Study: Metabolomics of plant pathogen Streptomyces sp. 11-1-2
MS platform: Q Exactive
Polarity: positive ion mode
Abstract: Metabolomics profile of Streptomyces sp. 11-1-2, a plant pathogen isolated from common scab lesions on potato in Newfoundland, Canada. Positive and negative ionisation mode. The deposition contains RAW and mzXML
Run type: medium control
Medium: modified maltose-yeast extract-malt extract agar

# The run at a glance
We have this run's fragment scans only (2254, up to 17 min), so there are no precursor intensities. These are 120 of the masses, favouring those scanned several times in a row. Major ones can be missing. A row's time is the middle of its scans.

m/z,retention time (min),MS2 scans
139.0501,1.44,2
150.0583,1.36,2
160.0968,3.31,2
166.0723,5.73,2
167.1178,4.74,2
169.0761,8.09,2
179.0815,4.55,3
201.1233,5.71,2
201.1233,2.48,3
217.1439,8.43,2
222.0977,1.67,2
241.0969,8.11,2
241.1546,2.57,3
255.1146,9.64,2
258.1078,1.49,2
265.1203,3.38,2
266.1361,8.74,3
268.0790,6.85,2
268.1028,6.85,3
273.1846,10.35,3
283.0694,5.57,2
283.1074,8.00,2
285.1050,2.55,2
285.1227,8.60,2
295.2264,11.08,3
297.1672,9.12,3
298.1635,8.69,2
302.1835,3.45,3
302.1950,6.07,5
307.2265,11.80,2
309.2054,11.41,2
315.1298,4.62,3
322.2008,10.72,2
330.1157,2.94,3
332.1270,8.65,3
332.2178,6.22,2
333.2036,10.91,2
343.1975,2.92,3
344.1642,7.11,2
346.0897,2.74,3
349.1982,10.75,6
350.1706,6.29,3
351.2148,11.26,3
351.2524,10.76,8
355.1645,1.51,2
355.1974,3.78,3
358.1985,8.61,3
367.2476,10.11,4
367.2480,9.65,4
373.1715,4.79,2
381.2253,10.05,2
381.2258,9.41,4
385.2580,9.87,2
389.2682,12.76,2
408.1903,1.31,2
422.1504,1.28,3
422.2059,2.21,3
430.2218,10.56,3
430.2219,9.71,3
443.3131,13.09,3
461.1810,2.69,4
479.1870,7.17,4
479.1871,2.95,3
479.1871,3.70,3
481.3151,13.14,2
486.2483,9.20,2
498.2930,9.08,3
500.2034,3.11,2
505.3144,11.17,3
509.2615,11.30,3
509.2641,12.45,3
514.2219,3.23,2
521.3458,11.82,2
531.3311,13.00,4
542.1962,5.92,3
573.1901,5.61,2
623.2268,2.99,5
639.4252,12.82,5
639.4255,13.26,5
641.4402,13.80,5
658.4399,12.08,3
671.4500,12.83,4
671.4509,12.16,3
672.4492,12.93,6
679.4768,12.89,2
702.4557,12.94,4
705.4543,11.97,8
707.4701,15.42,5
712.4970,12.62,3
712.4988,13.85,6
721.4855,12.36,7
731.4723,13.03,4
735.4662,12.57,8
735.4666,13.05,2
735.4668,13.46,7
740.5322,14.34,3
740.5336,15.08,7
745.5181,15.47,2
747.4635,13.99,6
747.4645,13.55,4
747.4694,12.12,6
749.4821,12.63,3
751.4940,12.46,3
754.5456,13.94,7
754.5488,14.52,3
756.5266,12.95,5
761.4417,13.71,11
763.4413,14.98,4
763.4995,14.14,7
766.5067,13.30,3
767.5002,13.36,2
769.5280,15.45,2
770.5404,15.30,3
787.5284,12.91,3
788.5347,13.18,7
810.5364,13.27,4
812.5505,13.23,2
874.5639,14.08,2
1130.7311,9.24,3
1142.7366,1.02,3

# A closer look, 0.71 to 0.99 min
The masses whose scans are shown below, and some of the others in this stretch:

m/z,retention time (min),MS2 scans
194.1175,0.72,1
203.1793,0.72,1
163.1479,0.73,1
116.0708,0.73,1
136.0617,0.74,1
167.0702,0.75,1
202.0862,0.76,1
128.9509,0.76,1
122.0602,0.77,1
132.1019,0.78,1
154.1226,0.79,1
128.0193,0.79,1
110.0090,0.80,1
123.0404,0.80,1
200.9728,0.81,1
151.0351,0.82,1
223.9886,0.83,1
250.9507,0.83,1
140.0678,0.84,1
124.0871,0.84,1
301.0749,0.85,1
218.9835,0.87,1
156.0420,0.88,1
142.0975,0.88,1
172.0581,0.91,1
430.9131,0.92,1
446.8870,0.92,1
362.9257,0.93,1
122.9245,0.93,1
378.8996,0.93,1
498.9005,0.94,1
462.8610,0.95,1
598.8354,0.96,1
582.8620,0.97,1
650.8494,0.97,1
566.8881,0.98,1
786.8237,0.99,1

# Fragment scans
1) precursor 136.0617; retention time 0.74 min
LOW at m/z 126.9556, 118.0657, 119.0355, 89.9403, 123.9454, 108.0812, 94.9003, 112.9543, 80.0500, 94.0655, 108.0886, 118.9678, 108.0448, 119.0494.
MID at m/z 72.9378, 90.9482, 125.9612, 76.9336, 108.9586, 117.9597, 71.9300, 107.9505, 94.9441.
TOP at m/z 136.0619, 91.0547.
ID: Ion formula probably C5H6N5+.

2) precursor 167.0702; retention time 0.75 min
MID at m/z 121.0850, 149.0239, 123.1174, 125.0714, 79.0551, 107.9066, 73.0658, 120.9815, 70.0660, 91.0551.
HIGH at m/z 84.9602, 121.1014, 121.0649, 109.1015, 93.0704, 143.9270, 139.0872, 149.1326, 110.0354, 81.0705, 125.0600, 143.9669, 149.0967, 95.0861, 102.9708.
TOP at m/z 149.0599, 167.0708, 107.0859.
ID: Mass differences fit H2O to 149.0599, CH2O2 to 121.0649, C2H2O3 to 93.0704, C3H2O3 to 81.0705. Small ions: 125.0714 C6H9N2O+, 125.0600 C7H9O2+, 121.0649 C8H9O+, 110.0354 C4H4N3O+, 107.0859 C8H11+, 95.0861 C7H11+, 93.0704 C7H9+. Formula: undetermined. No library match.

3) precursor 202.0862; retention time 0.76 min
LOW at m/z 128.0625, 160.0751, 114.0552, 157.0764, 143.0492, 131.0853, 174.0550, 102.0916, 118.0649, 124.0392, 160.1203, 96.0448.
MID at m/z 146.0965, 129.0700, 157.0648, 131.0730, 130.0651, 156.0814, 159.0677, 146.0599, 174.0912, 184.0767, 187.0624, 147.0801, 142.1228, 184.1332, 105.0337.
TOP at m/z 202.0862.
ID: Formula only (level 4): ion C12H12NO2+; adduct uncertain.
Peaks: 96.0448: C5H6NO+; 105.0337: C7H5O+ (loss of C5H7NO); 114.0552: C5H8NO2+ (loss of C7H4); 118.0649: C8H8N+ (loss of C4H4O2); 124.0392: C6H6NO2+ (loss of C6H6); 128.0625: C10H8+•; 129.0700: C10H9+ (loss of C2H3NO2); 130.0651: C9H8N+ (loss of C3H4O2); 131.0730: C9H9N+•; 131.0853: C10H11+ (loss of C2HNO2); 143.0492: C10H7O+ (loss of C2H5NO); 146.0599: C9H8NO+ (loss of C3H4O); 146.0965: C10H12N+ (loss of C2O2); 147.0801: C10H11O+ (loss of C2HNO); 156.0814: C11H10N+ (loss of CH2O2); 157.0648: C11H9O+ (loss of CH3NO); 159.0677: C10H9NO+•; 160.0751: C10H10NO+ (loss of C2H2O); 174.0550: C10H8NO2+ (loss of C2H4); 174.0912: C11H12NO+ (loss of CO); 184.0767: C12H10NO+ (loss of H2O); 187.0624: C11H9NO2+•; 202.0862: C12H12NO2+ (precursor)

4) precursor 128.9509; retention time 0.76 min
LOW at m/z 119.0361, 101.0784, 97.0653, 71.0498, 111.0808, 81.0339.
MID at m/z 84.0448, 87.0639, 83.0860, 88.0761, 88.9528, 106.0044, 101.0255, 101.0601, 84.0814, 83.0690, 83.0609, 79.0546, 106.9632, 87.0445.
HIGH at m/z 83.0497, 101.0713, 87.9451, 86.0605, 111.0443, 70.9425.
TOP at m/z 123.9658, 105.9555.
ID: Formula: undetermined. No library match.

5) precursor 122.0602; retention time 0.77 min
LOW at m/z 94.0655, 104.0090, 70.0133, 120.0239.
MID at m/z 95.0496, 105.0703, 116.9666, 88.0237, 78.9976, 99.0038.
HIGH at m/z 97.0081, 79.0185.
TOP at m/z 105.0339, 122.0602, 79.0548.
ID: Ion formula C7H8NO+; adduct and structure open. Likely class: Benzene and substituted derivatives.
Peaks: 79.0185: C5H3O+ (loss of C2H5N); 79.0548: C6H7+ (loss of HNCO); 95.0496: C6H7O+ (loss of HCN); 105.0339: C7H5O+ (loss of NH3); 122.0602: C7H8NO+ (precursor)

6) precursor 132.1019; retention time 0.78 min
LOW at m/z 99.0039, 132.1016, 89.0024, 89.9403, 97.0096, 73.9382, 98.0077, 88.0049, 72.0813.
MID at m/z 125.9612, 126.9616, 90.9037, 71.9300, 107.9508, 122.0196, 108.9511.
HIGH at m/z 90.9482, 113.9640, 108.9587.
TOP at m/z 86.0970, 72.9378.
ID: C6H14NO2+; most likely C6H13NO2 as [M+H]+. No structure assigned. Much of the strong signal is not assigned to this ion.

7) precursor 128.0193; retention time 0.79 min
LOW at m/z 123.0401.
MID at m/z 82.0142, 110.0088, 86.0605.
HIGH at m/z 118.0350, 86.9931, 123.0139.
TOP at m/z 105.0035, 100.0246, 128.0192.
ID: Probably not a sample metabolite as such: magnesium adduct ion, MgC3H6NO3+.

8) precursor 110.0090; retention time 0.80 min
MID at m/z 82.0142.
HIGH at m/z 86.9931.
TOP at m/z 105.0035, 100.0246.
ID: Probably not a sample metabolite as such: magnesium adduct ion, MgC3H4NO2+.

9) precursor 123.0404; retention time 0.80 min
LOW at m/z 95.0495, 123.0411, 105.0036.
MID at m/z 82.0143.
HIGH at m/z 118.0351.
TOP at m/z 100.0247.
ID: Probably not a sample metabolite as such: magnesium adduct ion, MgC4H7N2O+.

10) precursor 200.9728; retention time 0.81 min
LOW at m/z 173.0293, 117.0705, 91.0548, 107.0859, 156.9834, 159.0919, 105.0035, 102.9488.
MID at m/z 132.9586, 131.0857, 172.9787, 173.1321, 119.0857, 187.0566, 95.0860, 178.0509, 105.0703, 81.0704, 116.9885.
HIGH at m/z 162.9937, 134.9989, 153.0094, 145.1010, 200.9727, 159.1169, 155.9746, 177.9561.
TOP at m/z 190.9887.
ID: Probably not a sample metabolite as such: calcium adduct ion, CaC8H3NO3+. This scan alone may not settle the call.

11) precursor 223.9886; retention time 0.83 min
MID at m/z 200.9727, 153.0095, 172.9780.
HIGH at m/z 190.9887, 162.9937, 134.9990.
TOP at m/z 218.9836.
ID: Reads as metal adduct ion.

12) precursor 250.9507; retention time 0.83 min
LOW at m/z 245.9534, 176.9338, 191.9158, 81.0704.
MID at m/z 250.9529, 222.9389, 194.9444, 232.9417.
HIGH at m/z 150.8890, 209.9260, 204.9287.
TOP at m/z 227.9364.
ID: Reads as inorganic or metal-containing ion.

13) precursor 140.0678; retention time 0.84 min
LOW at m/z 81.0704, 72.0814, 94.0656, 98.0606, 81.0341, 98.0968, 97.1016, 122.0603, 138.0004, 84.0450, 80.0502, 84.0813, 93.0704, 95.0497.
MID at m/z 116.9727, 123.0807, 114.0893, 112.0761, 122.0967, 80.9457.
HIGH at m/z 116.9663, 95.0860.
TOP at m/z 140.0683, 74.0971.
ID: Small ions: 95.0860 C7H11+, 81.0704 C6H9+. Formula: undetermined. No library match.

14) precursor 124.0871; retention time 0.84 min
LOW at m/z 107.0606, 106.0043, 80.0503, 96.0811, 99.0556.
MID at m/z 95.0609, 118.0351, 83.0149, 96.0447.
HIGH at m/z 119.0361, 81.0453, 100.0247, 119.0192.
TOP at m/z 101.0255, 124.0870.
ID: Ion formula C6H10N3+; adduct and structure open. This ion alone may not settle the call.

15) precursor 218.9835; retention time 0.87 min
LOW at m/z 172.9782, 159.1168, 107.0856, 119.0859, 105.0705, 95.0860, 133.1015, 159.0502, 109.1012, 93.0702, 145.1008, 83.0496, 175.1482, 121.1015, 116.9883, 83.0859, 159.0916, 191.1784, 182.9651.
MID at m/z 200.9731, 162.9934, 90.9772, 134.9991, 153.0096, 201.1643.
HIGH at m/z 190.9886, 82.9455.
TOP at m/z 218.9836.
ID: Reads as inorganic or metal-containing ion.

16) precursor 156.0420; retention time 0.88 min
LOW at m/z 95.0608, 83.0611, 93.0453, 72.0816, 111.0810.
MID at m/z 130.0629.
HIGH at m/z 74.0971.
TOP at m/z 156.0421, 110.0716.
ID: Formula: undetermined. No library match.

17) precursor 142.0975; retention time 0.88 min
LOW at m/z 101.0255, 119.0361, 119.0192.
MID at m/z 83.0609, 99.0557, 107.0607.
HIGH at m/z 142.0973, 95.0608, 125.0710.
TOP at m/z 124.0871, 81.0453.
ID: C6H11N3O, seen as [M+H]+. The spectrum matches Histidinol, NC(CO)Cc1cnc[nH]1 (MSI level 2). (Organonitrogen compounds).
Peaks: 81.0453: C4H5N2+ (*Cc1cnc[nH]1); 83.0609: C4H7N2+ (*Cc1cnc[nH]1); 95.0608: C5H7N2+ (loss of CH5NO); 99.0557: C4H7N2O+ (loss of C2H5N); 107.0607: C6H7N2+ (loss of H2O + NH3); 124.0871: C6H10N3+ (loss of H2O); 125.0710: C6H9N2O+ (loss of NH3); 142.0973: C6H12N3O+ (precursor)

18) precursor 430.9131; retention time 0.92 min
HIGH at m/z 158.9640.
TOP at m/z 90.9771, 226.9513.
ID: Reads as salt cluster ion.

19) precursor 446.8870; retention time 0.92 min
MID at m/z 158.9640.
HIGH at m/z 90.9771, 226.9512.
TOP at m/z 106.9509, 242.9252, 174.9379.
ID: Reads as inorganic or metal-containing ion.

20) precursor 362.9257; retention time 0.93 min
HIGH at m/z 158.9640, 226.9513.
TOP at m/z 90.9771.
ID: Reads as salt cluster ion.

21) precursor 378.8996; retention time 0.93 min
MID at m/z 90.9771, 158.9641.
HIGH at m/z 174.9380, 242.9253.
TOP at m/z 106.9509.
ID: Reads as inorganic or metal-containing ion.

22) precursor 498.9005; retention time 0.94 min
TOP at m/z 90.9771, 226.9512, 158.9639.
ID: Reads as salt cluster ion.

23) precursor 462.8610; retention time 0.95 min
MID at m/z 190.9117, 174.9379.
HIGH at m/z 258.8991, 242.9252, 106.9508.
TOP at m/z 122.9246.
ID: Reads as inorganic or metal-containing ion.

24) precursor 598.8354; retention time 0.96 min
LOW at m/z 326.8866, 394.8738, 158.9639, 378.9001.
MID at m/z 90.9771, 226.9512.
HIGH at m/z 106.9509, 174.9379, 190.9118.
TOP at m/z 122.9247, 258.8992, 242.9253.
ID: Reads as inorganic or metal-containing ion.

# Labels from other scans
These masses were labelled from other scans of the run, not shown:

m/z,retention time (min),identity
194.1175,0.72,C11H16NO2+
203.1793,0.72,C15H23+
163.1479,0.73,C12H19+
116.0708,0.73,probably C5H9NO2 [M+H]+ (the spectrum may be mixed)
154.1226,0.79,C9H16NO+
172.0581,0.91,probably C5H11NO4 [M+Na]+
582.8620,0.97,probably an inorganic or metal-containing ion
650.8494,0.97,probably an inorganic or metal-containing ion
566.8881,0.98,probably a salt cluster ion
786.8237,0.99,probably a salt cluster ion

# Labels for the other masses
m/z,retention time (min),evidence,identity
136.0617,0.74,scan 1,tentatively C5H6N5+
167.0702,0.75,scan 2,unknown
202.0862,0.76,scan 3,C12H12NO2+
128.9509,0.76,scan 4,unknown
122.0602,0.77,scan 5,C7H8NO+
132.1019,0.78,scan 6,probably C6H13NO2 [M+H]+ (the spectrum may be mixed)
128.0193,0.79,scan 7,probably a magnesium adduct ion
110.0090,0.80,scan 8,probably a magnesium adduct ion
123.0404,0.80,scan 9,probably a magnesium adduct ion
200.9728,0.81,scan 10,probably a calcium adduct ion
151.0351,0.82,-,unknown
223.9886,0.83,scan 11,probably a metal adduct ion
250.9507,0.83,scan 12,probably an inorganic or metal-containing ion
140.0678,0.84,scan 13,unknown
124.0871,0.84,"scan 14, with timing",probably [M+H-H2O]+ of the molecule that gives 142.0975 (putatively Histidinol)
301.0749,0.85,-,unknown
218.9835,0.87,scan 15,probably an inorganic or metal-containing ion
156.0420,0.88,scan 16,unknown
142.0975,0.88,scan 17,"putatively Histidinol, C6H11N3O [M+H]+"
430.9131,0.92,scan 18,probably a salt cluster ion
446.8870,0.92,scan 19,probably an inorganic or metal-containing ion
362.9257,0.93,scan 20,probably a salt cluster ion
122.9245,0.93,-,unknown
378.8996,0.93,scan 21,probably an inorganic or metal-containing ion
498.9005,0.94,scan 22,probably a salt cluster ion
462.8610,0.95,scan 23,probably an inorganic or metal-containing ion
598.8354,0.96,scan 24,probably an inorganic or metal-containing ion

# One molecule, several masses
- At 0.88 min, 2 masses probably come from one molecule, putatively Histidinol (C6H11N3O): 142.0975 [M+H]+ and 124.0871 [M+H-H2O]+.